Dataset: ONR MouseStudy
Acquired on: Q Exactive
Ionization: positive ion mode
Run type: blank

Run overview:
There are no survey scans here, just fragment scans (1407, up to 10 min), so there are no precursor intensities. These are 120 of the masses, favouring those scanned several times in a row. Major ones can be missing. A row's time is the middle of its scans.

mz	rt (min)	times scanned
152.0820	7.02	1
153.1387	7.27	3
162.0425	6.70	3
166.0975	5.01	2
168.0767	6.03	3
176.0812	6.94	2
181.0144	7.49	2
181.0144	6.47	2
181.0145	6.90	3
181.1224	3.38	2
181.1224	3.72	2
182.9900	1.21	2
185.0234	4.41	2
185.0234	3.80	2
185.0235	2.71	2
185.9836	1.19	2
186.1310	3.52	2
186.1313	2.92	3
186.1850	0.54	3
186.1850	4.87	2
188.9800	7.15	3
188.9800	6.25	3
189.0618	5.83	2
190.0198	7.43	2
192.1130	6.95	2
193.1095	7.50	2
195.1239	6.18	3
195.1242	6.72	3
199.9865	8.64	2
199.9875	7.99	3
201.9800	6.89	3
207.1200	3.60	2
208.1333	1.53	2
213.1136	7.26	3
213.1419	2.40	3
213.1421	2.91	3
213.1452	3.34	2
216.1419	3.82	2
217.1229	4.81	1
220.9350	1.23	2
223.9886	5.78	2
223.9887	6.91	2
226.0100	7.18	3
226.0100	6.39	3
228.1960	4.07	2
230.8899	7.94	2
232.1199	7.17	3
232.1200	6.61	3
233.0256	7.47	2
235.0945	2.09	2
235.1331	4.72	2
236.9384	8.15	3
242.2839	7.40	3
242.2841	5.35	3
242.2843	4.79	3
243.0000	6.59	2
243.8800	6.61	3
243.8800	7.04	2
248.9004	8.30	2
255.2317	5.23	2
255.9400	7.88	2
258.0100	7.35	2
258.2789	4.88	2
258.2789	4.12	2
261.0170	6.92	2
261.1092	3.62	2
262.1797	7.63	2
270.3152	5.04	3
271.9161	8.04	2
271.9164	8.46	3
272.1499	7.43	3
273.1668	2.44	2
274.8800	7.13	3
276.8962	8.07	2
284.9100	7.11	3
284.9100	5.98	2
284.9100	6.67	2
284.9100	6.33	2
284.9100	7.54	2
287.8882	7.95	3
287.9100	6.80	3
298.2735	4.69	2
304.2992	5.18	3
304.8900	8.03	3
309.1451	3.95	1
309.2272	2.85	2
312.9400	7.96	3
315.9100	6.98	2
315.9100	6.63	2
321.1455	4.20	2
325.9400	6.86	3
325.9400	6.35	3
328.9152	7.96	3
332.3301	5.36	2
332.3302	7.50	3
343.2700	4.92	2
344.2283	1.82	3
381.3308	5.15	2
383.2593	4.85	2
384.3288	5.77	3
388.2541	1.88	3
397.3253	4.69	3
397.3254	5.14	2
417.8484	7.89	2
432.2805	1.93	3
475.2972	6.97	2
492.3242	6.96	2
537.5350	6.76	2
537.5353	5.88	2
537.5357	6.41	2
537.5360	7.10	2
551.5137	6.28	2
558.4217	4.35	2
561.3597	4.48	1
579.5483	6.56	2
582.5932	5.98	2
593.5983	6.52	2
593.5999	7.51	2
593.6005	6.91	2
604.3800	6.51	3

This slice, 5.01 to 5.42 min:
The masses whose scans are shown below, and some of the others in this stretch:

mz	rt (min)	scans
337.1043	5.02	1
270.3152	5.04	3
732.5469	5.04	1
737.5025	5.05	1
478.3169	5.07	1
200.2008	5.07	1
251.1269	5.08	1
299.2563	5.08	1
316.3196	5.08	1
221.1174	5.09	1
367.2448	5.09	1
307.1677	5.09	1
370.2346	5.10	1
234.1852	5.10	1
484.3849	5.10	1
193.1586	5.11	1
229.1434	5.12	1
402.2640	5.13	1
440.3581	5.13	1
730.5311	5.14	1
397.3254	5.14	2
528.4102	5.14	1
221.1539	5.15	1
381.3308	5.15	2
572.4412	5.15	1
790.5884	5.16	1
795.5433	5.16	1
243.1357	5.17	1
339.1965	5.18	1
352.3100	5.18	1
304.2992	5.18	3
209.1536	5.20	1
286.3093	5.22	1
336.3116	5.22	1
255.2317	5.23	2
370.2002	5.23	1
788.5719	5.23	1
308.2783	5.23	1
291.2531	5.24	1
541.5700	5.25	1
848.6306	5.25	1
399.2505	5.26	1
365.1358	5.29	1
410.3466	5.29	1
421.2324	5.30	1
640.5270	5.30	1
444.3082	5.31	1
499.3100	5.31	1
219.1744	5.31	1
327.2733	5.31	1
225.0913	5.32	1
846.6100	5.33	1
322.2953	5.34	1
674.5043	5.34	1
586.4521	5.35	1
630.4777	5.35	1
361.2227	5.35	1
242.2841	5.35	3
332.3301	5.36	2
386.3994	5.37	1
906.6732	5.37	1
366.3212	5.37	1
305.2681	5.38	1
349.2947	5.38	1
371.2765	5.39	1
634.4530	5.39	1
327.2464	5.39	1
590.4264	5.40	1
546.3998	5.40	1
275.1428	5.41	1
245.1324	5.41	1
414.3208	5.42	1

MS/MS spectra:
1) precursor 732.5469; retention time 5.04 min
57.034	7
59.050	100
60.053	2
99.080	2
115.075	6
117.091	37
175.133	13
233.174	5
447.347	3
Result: C36H74O13, seen as [M+NH4]+; assigned to PPG (12), CC(O)COC(C)COC(C)COC(C)COC(C)COC(C)COC(C)COC(C)COC(C)COC(C)COC(C)COC(C)CO. Estimated probability 0.95. Class: Organooxygen compounds.
Annotated peaks: 57.034: C3H5O+ | 59.050: C3H7O+ | 115.075: C6H11O2+ | 117.091: C6H13O2+ | 175.133: C9H19O3+ | 233.174: C12H25O4+
Possible structures for C36H74O13 [M+NH4]+ (probability): PPG (12), CC(O)COC(C)COC(C)COC(C)COC(C)COC(C)COC(C)COC(C)COC(C)COC(C)COC(C)COC(C)CO, p=0.95 | not listed, p=0.05

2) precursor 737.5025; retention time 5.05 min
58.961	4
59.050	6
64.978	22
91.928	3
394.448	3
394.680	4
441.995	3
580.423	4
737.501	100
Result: Comes out with scan 1, and the two masses fit one molecule, C36H74O13, as [M+NH4]+ there and [M+Na]+ here. That would make the ion C36H74NaO13+.

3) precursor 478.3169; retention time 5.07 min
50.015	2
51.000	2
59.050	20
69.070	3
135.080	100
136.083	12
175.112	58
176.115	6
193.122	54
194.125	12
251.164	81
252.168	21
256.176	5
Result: Likely formula C27H40O6 ([M+NH4]+, ion C27H44NO6+). Estimated probability 0.98. Class: Benzene and substituted derivatives.
Annotated peaks: 59.050: C3H7O+ | 135.080: C9H11O+ | 175.112: C12H15O+ | 193.122: C12H17O2+ | 251.164: C15H23O3+

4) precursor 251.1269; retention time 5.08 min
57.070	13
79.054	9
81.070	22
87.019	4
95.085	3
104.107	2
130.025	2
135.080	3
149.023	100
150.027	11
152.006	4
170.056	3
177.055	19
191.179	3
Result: Likely formula C14H18O4 ([M+H]+, ion C14H19O4+). Estimated probability 0.96. Class: Benzene and substituted derivatives.
Annotated peaks: 57.070: C4H9+ | 79.054: C6H7+ | 81.070: C6H9+ | 149.023: C8H5O3+ | 177.055: C10H9O3+ (loss of C4H10O)
Possible structures for C14H18O4 [M+H]+ (probability): 2-O-butyl 1-O-ethyl benzene-1,2-dicarboxylate, CCCCOC(=O)c1ccccc1C(=O)OCC, p=0.07 | 1-O-ethyl 2-O-(2-methylpropyl) benzene-1,2-dicarboxylate, CCOC(=O)c1ccccc1C(=O)OCC(C)C, p=0.04 | not listed, p=0.89

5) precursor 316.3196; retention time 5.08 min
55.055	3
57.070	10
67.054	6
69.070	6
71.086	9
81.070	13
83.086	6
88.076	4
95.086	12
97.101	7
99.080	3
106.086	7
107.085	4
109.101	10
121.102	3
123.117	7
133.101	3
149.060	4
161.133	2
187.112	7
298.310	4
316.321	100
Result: Mass differences fit H2O to 298.310. Formula candidates: C19H42NO2+, score 0.83. Under C19H42NO2+: fragment formulas: 298.310 C19H40NO+, 123.117 C9H15+, 121.102 C9H13+, 109.101 C8H13+, 107.085 C8H11+, 106.086 C4H12NO2+, 99.080 C6H11O+, 97.101 C7H13+, 95.086 C7H11+, 88.076 C4H10NO+, 83.086 C6H11+, 81.070 C6H9+, 71.086 C5H11+, 69.070 C5H9+, 67.054 C5H7+, 57.070 C4H9+, 55.055 C4H7+.

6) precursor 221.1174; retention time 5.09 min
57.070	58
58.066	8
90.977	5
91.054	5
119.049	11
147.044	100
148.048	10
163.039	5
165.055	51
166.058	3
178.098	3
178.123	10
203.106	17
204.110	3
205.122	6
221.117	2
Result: The ion is C13H17O3+. Estimated probability 1.00. Class: Cinnamic acids and derivatives.
Annotated peaks: 57.070: C4H9+ | 91.054: C7H7+ | 119.049: C8H7O+ | 147.044: C9H7O2+ (loss of C4H10O) | 163.039: C9H7O3+ (loss of C4H10) | 165.055: C9H9O3+ (loss of C4H8) | 203.106: C13H15O2+ (loss of H2O) | 221.117: C13H17O3+ precursor

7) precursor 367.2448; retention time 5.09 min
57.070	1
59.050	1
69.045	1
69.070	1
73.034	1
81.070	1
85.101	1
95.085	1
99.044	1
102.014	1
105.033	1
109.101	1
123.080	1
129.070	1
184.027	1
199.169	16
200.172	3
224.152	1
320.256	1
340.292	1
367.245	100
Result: The ion is C19H36NaO5+. Another ion of the same compound would help confirm this. Estimated probability 0.94.
Annotated peaks: 57.070: C4H9+ | 59.050: C3H7O+ | 69.070: C5H9+ | 81.070: C6H9+ | 85.101: C6H13+ | 95.085: C7H11+ | 99.044: C5H7O2+ | 109.101: C8H13+ | 123.080: C8H11O+ | 199.169: C12H23O2+ | 367.245: C19H36NaO5+ precursor

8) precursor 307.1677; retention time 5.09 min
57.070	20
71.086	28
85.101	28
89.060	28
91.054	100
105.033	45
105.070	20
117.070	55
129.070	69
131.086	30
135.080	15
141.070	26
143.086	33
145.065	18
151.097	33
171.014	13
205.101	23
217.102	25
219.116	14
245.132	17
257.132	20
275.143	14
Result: Mass differences fit CH4O to 275.143. Fragments with one fitting formula: 143.086 C11H11+, 141.070 C11H9+, 131.086 C10H11+, 129.070 C10H9+, 117.070 C9H9+, 105.070 C8H9+, 91.054 C7H7+, 89.060 C4H9O2+, 85.101 C6H13+, 71.086 C5H11+, 57.070 C4H9+. Commonly read as 91.054 (benzyl or tropylium), 89.060 (polyethylene glycol unit), though other structures fit. Formula candidates: C13H27N2O4S+, score 0.41.

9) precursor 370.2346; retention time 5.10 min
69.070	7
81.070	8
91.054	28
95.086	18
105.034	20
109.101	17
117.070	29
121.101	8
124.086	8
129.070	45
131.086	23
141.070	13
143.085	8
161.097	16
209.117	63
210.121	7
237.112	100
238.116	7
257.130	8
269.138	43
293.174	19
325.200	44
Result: Fragments with one fitting formula: 143.085 C11H11+, 141.070 C11H9+, 131.086 C10H11+, 129.070 C10H9+, 124.086 C6H10N3+, 121.101 C9H13+, 117.070 C9H9+, 109.101 C8H13+, 95.086 C7H11+, 91.054 C7H7+, 81.070 C6H9+, 69.070 C5H9+. Commonly read as 91.054 (benzyl or tropylium), though other structures fit.

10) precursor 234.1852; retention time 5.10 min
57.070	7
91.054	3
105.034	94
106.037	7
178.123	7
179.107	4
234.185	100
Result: The ion is C15H24NO+. Estimated probability 1.00. Class: Benzene and substituted derivatives.
Annotated peaks: 57.070: C4H9+ | 105.034: C7H5O+ | 178.123: C11H16NO+ (loss of C4H8) | 234.185: C15H24NO+ precursor

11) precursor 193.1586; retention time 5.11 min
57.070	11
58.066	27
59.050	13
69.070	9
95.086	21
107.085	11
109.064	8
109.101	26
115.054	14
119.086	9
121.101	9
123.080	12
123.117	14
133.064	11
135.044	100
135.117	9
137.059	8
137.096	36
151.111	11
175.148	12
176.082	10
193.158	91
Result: Likely formula C13H20O ([M+H]+, ion C13H21O+). Estimated probability 0.76.
Annotated peaks: 57.070: C4H9+ | 59.050: C3H7O+ | 69.070: C5H9+ | 95.086: C7H11+ (loss of C6H10O) | 107.085: C8H11+ (loss of C5H10O) | 109.064: C7H9O+ (loss of C6H12) | 109.101: C8H13+ (loss of C5H8O) | 119.086: C9H11+ (loss of C4H10O) | 121.101: C9H13+ (loss of C4H8O) | 123.080: C8H11O+ (loss of C5H10) | 123.117: C9H15+ (loss of C4H6O) | 135.117: C10H15+ (loss of C3H6O) | 137.096: C9H13O+ (loss of C4H8) | 151.111: C10H15O+ (loss of C3H6) | 175.148: C13H19+ (loss of H2O) | 193.158: C13H21O+ precursor
Possible structures for C13H20O [M+H]+ (probability): Ionone, CC(=O)C=CC1C(C)=CCCC1(C)C, p=0.14 | not listed, p=0.86

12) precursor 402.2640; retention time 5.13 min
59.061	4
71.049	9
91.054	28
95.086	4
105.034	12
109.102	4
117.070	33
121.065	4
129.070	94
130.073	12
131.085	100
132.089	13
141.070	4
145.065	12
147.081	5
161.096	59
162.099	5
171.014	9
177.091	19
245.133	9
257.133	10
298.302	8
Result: Fragments with one fitting formula: 131.085 C10H11+, 129.070 C10H9+, 117.070 C9H9+, 91.054 C7H7+, 71.049 C4H7O+. Commonly read as 91.054 (benzyl or tropylium), though other structures fit.

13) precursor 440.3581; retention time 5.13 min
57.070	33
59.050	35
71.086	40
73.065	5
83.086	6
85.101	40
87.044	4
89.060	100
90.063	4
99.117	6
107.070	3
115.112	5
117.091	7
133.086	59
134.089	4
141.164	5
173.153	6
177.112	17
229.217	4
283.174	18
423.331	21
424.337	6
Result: [M+NH4]+ of C22H46O7; a weak lead is CCCCCCCCCCOCCOCCOCCOCCOCCOCCO or something close to it. Estimated probability 0.63. Class: Organooxygen compounds.
Annotated peaks: 57.070: C4H9+ | 59.050: C3H7O+ | 71.086: C5H11+ | 73.065: C4H9O+ | 83.086: C6H11+ | 85.101: C6H13+ | 89.060: C4H9O2+ | 99.117: C7H15+ | 115.112: C7H15O+ | 117.091: C6H13O2+ | 133.086: C6H13O3+ | 141.164: C10H21+ | 173.153: C10H21O2+ | 177.112: C8H17O4+ | 229.217: C14H29O2+ | 283.174: C12H27O7+ | 423.331: C22H47O7+ (loss of NH3)

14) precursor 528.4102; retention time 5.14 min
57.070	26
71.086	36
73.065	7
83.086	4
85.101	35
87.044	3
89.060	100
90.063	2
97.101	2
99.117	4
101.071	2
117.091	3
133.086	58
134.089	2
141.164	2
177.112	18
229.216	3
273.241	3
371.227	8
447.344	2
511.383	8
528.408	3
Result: Likely CCCCCCCCCCOCCOCCOCCOCCOCCOCCOCCOCCO or a close isomer (C26H54O9, [M+NH4]+). Estimated probability 0.71. Class: Organooxygen compounds.
Annotated peaks: 57.070: C4H9+ | 71.086: C5H11+ | 73.065: C4H9O+ | 85.101: C6H13+ | 89.060: C4H9O2+ | 133.086: C6H13O3+ | 177.112: C8H17O4+ | 371.227: C16H35O9+ | 511.383: C26H55O9+ (loss of NH3) | 528.408: C26H58NO9+ precursor

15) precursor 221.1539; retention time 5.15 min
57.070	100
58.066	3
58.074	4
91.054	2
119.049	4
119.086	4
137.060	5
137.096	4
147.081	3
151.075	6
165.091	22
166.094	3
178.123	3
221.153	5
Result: The ion is C14H21O2+. Estimated probability 1.00. Class: Prenol lipids.
Annotated peaks: 57.070: C4H9+ | 137.060: C8H9O2+ (loss of C6H12) | 137.096: C9H13O+ (loss of C5H8O) | 151.075: C9H11O2+ (loss of C5H10) | 165.091: C10H13O2+ (loss of C4H8) | 221.153: C14H21O2+ precursor

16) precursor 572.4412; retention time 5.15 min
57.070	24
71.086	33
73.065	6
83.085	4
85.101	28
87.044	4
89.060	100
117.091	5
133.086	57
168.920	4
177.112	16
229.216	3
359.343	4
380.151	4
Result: Likely formula C28H58O10 ([M+NH4]+, ion C28H62NO10+). Estimated probability 0.94. Class: Organooxygen compounds.
Annotated peaks: 57.070: C4H9+ | 71.086: C5H11+ | 73.065: C4H9O+ | 83.085: C6H11+ | 85.101: C6H13+ | 87.044: C4H7O2+ | 89.060: C4H9O2+ | 117.091: C6H13O2+ | 133.086: C6H13O3+ | 177.112: C8H17O4+
Possible structures for C28H58O10 [M+NH4]+ (probability): CCCCCCCCCCOCCOCCOCCOCCOCCOCCOCCOCCOCCO, p=0.13 | CCCCCCC(CCC)OCCOCCOCCOCCOCCOCCOCCOCCOCCO, p=0.05 | CCCCCCCCC(C)OCCOCCOCCOCCOCCOCCOCCOCCOCCO (in silico), p=0.04 | not listed, p=0.78

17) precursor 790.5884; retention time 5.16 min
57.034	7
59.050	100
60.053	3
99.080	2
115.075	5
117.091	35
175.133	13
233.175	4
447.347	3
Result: Likely CC(O)COC(C)COC(C)COC(C)COC(C)COC(C)COC(C)COC(C)COC(C)COC(C)COC(C)COC(C)COC(C)CO (C39H80O14, [M+NH4]+). Estimated probability 0.77. Class: Organooxygen compounds.
Annotated peaks: 57.034: C3H5O+ | 59.050: C3H7O+ | 115.075: C6H11O2+ | 117.091: C6H13O2+ | 175.133: C9H19O3+
Possible structures for C39H80O14 [M+NH4]+ (probability): CC(O)COC(C)COC(C)COC(C)COC(C)COC(C)COC(C)COC(C)COC(C)COC(C)COC(C)COC(C)COC(C)CO, p=0.77 | not listed, p=0.23

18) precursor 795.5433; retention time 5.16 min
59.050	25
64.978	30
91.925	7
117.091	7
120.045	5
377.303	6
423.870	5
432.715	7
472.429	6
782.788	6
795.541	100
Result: Elutes with scan 17, and together they fit one molecule, C39H80O14, as [M+NH4]+ there and [M+Na]+ here. That would make the ion C39H80NaO14+.

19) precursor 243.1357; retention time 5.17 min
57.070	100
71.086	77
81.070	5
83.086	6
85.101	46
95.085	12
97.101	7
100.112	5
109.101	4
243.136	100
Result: Likely 2,6-Di-tert-butyl-1,4-benzoquinone, CC(C)(C)C1=CC(=O)C=C(C(C)(C)C)C1=O (C14H20O2, [M+Na]+). Estimated probability 0.75. Class: Prenol lipids. Another ion of the same compound would help confirm this.
Annotated peaks: 57.070: C4H9+ from *C(C)(C)C | 71.086: C5H11+ | 81.070: C6H9+ | 83.086: C6H11+ | 85.101: C6H13+ | 95.085: C7H11+ | 97.101: C7H13+ | 109.101: C8H13+ | 243.136: C14H20NaO2+ precursor

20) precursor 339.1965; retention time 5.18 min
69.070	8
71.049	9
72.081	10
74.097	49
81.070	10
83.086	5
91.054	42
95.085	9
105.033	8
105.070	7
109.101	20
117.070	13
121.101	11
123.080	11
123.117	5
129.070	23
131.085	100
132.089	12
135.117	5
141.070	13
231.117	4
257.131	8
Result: Likely formula C22H26O3 ([M+H]+, ion C22H27O3+). Estimated probability 0.73.
Annotated peaks: 69.070: C5H9+ | 71.049: C4H7O+ | 81.070: C6H9+ | 83.086: C6H11+ | 91.054: C7H7+ | 95.085: C7H11+ | 105.033: C7H5O+ | 105.070: C8H9+ | 109.101: C8H13+ | 117.070: C9H9+ | 121.101: C9H13+ | 123.080: C8H11O+ | 123.117: C9H15+ | 129.070: C10H9+ | 131.085: C10H11+ | 135.117: C10H15+ | 141.070: C11H9+ | 257.131: C20H17+

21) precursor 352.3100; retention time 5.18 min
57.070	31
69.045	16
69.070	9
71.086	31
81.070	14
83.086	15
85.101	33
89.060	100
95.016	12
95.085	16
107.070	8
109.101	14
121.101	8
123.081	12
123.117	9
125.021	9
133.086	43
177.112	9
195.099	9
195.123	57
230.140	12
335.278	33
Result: Fragments with one fitting formula: 123.117 C9H15+, 121.101 C9H13+, 109.101 C8H13+, 107.070 C4H11O3+, 95.085 C7H11+, 89.060 C4H9O2+, 85.101 C6H13+, 83.086 C6H11+, 81.070 C6H9+, 71.086 C5H11+, 69.070 C5H9+, 69.045 C3H5N2+, 57.070 C4H9+. Commonly read as 89.060 (polyethylene glycol unit), though other structures fit.

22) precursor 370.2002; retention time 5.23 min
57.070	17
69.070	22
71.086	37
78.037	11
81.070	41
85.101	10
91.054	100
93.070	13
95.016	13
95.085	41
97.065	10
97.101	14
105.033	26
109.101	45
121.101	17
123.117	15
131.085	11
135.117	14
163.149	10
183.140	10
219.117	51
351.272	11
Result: Best ion formula, uncertain: C22H28NO4+. Another ion of the same compound would help confirm this. Estimated probability 0.59.
Annotated peaks: 57.070: C4H9+ | 69.070: C5H9+ | 71.086: C5H11+ | 81.070: C6H9+ | 85.101: C6H13+ | 91.054: C7H7+ | 93.070: C7H9+ | 95.085: C7H11+ | 97.065: C6H9O+ | 97.101: C7H13+ | 105.033: C7H5O+ | 109.101: C8H13+ | 121.101: C9H13+ | 123.117: C9H15+ | 131.085: C10H11+ | 135.117: C10H15+ | 163.149: C12H19+ | 219.117: C17H15+

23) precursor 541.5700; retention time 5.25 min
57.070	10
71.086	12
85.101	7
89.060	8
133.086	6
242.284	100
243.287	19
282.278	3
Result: Fragments with one fitting formula: 89.060 C4H9O2+, 85.101 C6H13+, 71.086 C5H11+, 57.070 C4H9+.

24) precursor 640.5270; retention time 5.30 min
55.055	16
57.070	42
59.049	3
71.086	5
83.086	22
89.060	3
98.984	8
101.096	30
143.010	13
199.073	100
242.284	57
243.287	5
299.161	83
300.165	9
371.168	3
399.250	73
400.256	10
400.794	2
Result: Fragments with one fitting formula: 83.086 C6H11+, 57.070 C4H9+, 55.055 C4H7+.

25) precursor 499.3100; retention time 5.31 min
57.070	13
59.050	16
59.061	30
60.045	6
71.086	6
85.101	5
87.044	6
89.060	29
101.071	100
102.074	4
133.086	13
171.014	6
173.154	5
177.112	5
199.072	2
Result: Fragments with one fitting formula: 101.071 C4H9N2O+, 89.060 C4H9O2+, 87.044 C4H7O2+, 85.101 C6H13+, 71.086 C5H11+, 60.045 C2H6NO+, 59.061 C2H7N2+, 59.050 C3H7O+, 57.070 C4H9+. Commonly read as 89.060 (polyethylene glycol unit), though other structures fit.

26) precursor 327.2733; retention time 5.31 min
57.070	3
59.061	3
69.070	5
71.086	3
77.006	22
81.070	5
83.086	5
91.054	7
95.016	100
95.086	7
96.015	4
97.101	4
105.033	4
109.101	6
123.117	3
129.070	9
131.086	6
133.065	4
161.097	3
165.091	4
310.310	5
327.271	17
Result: Fragments with one fitting formula: 109.101 C8H13+, 95.086 C7H11+, 91.054 C7H7+, 83.086 C6H11+.

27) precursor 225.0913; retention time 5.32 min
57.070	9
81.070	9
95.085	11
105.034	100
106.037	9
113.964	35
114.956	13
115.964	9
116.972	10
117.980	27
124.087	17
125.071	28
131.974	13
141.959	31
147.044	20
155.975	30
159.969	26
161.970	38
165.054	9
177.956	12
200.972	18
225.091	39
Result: Likely Dibenzoylmethane, O=C(CC(=O)c1ccccc1)c1ccccc1 (C15H12O2, [M+H]+). Much of the strong signal is not assigned to this ion.

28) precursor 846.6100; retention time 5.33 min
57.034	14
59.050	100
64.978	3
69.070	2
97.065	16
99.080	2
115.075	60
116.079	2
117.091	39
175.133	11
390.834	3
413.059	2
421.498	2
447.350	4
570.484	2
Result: Best ion formula, uncertain: C42H88NO15+. Estimated probability 0.61. Class: Organooxygen compounds.
Annotated peaks: 57.034: C3H5O+ | 59.050: C3H7O+ | 97.065: C6H9O+ | 115.075: C6H11O2+ | 117.091: C6H13O2+ | 175.133: C9H19O3+
Possible structures for C42H84O15 [M+NH4]+ (probability): CC(O)COC(C)COC(C)COC(C)COC(C)COC(C)COC(C)COC(C)COC(C)COC(C)COC(C)COC(C)COC(C)COCC1CO1 (in silico), p=0.07 | CC(CO)OCC(C)OCC(C)OCC(C)OCC(C)OCC(C)OCC(C)OCC(C)OCC(C)OCC(C)OCC(C)OCC(C)OCC(C)OCC1CO1 (in silico), p=0.03 | not listed, p=0.90

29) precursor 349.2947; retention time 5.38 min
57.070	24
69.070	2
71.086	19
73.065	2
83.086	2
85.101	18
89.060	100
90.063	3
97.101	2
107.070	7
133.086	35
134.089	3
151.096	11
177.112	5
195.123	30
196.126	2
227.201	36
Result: Likely 2-[2-[2-(2-undecoxyethoxy)ethoxy]ethoxy]ethanol, CCCCCCCCCCCOCCOCCOCCOCCO or a close isomer (C19H40O5, [M+H]+). Estimated probability 0.71. Class: Organooxygen compounds.
Annotated peaks: 57.070: C4H9+ | 71.086: C5H11+ | 85.101: C6H13+ | 107.070: C4H11O3+ | 151.096: C6H15O4+ | 195.123: C8H19O5+

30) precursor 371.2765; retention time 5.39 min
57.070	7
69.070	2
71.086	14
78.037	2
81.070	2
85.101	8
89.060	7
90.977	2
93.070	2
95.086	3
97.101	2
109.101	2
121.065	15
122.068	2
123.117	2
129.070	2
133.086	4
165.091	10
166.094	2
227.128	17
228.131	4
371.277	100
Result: Elutes with scan 29, and the two masses fit one molecule, C19H40O5, as [M+H]+ there and [M+Na]+ here. Without that clue: Best ion formula, uncertain: C21H39O5+. A better scan would help confirm this. Estimated probability 0.52.
Annotated peaks: 57.070: C4H9+ | 69.070: C5H9+ | 71.086: C5H11+ | 81.070: C6H9+ | 85.101: C6H13+ | 93.070: C7H9+ | 95.086: C7H11+ | 97.101: C7H13+ | 109.101: C8H13+ | 121.065: C8H9O+ | 123.117: C9H15+ | 129.070: C10H9+ | 165.091: C10H13O2+ | 227.128: C12H19O4+ | 371.277: C21H39O5+ precursor

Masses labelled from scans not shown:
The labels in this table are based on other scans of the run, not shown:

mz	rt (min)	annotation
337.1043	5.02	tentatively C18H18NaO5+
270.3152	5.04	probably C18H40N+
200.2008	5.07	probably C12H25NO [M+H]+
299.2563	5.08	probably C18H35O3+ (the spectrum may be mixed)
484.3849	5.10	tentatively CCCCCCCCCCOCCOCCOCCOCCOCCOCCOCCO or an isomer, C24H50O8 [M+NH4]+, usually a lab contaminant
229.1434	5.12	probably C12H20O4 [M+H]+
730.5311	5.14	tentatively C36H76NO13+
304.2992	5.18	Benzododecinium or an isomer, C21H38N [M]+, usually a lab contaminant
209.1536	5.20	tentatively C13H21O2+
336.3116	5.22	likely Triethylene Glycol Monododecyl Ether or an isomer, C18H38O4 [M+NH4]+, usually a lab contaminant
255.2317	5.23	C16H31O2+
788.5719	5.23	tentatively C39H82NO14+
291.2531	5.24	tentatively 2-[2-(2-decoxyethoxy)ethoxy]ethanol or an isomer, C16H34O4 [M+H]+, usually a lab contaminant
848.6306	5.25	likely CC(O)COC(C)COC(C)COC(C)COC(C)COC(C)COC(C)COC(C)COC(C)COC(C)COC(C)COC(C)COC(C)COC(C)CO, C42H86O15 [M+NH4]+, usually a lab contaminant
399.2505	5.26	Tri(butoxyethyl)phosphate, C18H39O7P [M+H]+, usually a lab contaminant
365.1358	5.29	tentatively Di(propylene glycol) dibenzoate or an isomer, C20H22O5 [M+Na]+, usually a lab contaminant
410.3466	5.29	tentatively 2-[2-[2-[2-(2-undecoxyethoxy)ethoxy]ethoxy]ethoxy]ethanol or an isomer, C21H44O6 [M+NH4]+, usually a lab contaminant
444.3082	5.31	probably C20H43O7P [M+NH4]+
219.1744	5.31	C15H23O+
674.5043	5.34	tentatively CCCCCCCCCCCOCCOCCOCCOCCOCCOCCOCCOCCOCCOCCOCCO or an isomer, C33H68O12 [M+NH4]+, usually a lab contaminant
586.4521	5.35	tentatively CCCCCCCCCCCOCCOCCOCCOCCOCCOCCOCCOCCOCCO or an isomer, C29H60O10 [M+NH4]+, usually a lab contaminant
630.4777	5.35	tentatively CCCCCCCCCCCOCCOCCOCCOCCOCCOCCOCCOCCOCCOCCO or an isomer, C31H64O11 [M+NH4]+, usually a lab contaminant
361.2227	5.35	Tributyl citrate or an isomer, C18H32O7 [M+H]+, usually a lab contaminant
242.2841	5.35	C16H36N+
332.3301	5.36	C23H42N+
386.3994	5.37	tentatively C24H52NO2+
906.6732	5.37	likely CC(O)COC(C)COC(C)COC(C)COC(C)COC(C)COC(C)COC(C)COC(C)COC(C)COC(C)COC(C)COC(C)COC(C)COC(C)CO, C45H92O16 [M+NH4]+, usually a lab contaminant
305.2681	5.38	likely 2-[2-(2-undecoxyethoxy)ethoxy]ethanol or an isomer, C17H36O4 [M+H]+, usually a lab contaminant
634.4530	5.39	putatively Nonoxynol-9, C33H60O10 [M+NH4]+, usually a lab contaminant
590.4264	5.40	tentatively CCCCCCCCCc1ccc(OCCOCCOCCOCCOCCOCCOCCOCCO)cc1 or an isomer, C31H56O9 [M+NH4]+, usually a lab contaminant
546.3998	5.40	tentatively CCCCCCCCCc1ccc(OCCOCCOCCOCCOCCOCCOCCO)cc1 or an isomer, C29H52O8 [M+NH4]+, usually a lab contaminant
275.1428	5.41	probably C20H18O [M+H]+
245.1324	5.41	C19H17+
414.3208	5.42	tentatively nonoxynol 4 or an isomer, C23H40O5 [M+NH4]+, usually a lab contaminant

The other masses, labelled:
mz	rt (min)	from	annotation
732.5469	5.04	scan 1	PPG (12), C36H74O13 [M+NH4]+, usually a lab contaminant
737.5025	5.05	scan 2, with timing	probably [M+Na]+ of the molecule that gives 732.5469 (PPG (12)), usually a lab contaminant
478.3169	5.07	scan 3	probably C27H40O6 [M+NH4]+
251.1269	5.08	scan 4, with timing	probably C14H18O4 [M+H]+, though it may just be [M+Na]+ of the molecule that gives 229.1434 (C12H20O4)
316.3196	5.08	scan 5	not assigned
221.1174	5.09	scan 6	C13H17O3+
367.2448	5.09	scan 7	probably C19H36NaO5+
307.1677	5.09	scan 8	not assigned
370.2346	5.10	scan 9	not assigned
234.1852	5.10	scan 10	C15H24NO+
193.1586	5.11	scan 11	probably C13H20O [M+H]+
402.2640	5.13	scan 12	not assigned
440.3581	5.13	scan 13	tentatively CCCCCCCCCCOCCOCCOCCOCCOCCOCCO or an isomer, C22H46O7 [M+NH4]+, usually a lab contaminant
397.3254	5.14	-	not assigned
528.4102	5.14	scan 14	likely CCCCCCCCCCOCCOCCOCCOCCOCCOCCOCCOCCO or an isomer, C26H54O9 [M+NH4]+, usually a lab contaminant
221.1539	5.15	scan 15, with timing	probably [M+H]+ of the molecule that gives 243.1357 (likely 2,6-Di-tert-butyl-1,4-benzoquinone), usually a lab contaminant
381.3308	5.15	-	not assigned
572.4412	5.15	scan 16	probably C28H58O10 [M+NH4]+
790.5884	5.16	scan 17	likely CC(O)COC(C)COC(C)COC(C)COC(C)COC(C)COC(C)COC(C)COC(C)COC(C)COC(C)COC(C)COC(C)CO, C39H80O14 [M+NH4]+, usually a lab contaminant
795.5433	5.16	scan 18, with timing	probably [M+Na]+ of the molecule that gives 790.5884 (C39H80O14), usually a lab contaminant
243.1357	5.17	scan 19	likely 2,6-Di-tert-butyl-1,4-benzoquinone, C14H20O2 [M+Na]+, usually a lab contaminant
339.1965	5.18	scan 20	probably C22H26O3 [M+H]+
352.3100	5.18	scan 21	not assigned
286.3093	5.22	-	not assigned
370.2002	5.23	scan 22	tentatively C22H28NO4+
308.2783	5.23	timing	probably [M+NH4]+ of the molecule that gives 291.2531 (tentatively 2-[2-(2-decoxyethoxy)ethoxy]ethanol or an isomer), usually a lab contaminant
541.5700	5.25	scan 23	not assigned
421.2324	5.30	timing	probably [M+Na]+ of the molecule that gives 399.2505 (Tri(butoxyethyl)phosphate), usually a lab contaminant
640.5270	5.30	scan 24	not assigned
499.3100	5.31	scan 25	not assigned
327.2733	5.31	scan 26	not assigned
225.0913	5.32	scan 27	likely Dibenzoylmethane, C15H12O2 [M+H]+ (the spectrum may be mixed)
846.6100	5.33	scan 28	tentatively C42H88NO15+
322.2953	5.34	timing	probably [M+NH4]+ of the molecule that gives 305.2681 (likely 2-[2-(2-undecoxyethoxy)ethoxy]ethanol or an isomer), usually a lab contaminant
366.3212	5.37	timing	probably [M+NH4]+ of the molecule that gives 349.2947 (C19H40O5), usually a lab contaminant
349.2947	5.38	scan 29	likely 2-[2-[2-(2-undecoxyethoxy)ethoxy]ethoxy]ethanol or an isomer, C19H40O5 [M+H]+, usually a lab contaminant
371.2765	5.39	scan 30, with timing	tentatively C21H39O5+, though it may just be [M+Na]+ of the molecule that gives 349.2947 (C19H40O5), usually a lab contaminant
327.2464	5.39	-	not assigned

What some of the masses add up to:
- At 5.04 min, 2 masses probably come from one molecule, PPG (12) (C36H74O13), usually a lab contaminant: 732.5469 [M+NH4]+ and 737.5025 [M+Na]+.
- At 5.16 min, 2 masses probably come from one molecule, likely CC(O)COC(C)COC(C)COC(C)COC(C)COC(C)COC(C)COC(C)COC(C)COC(C)COC(C)COC(C)COC(C)CO (C39H80O14), usually a lab contaminant: 790.5884 [M+NH4]+ and 795.5433 [M+Na]+.
- At 5.17 min, 2 masses probably come from one molecule, likely 2,6-Di-tert-butyl-1,4-benzoquinone (C14H20O2), usually a lab contaminant: 243.1357 [M+Na]+ and 221.1539 [M+H]+.
- At 5.24 min, 2 masses probably come from one molecule, tentatively 2-[2-(2-decoxyethoxy)ethoxy]ethanol or an isomer (C16H34O4), usually a lab contaminant: 291.2531 [M+H]+ and 308.2783 [M+NH4]+.
- At 5.26 min, 2 masses probably come from one molecule, Tri(butoxyethyl)phosphate (C18H39O7P), usually a lab contaminant: 399.2505 [M+H]+ and 421.2324 [M+Na]+.
- At 5.38 min, 2 masses probably come from one molecule, likely 2-[2-(2-undecoxyethoxy)ethoxy]ethanol or an isomer (C17H36O4), usually a lab contaminant: 305.2681 [M+H]+ and 322.2953 [M+NH4]+.
- At 5.38 min, 2 masses probably come from one molecule, likely 2-[2-[2-(2-undecoxyethoxy)ethoxy]ethoxy]ethanol or an isomer (C19H40O5), usually a lab contaminant: 349.2947 [M+H]+ and 366.3212 [M+NH4]+.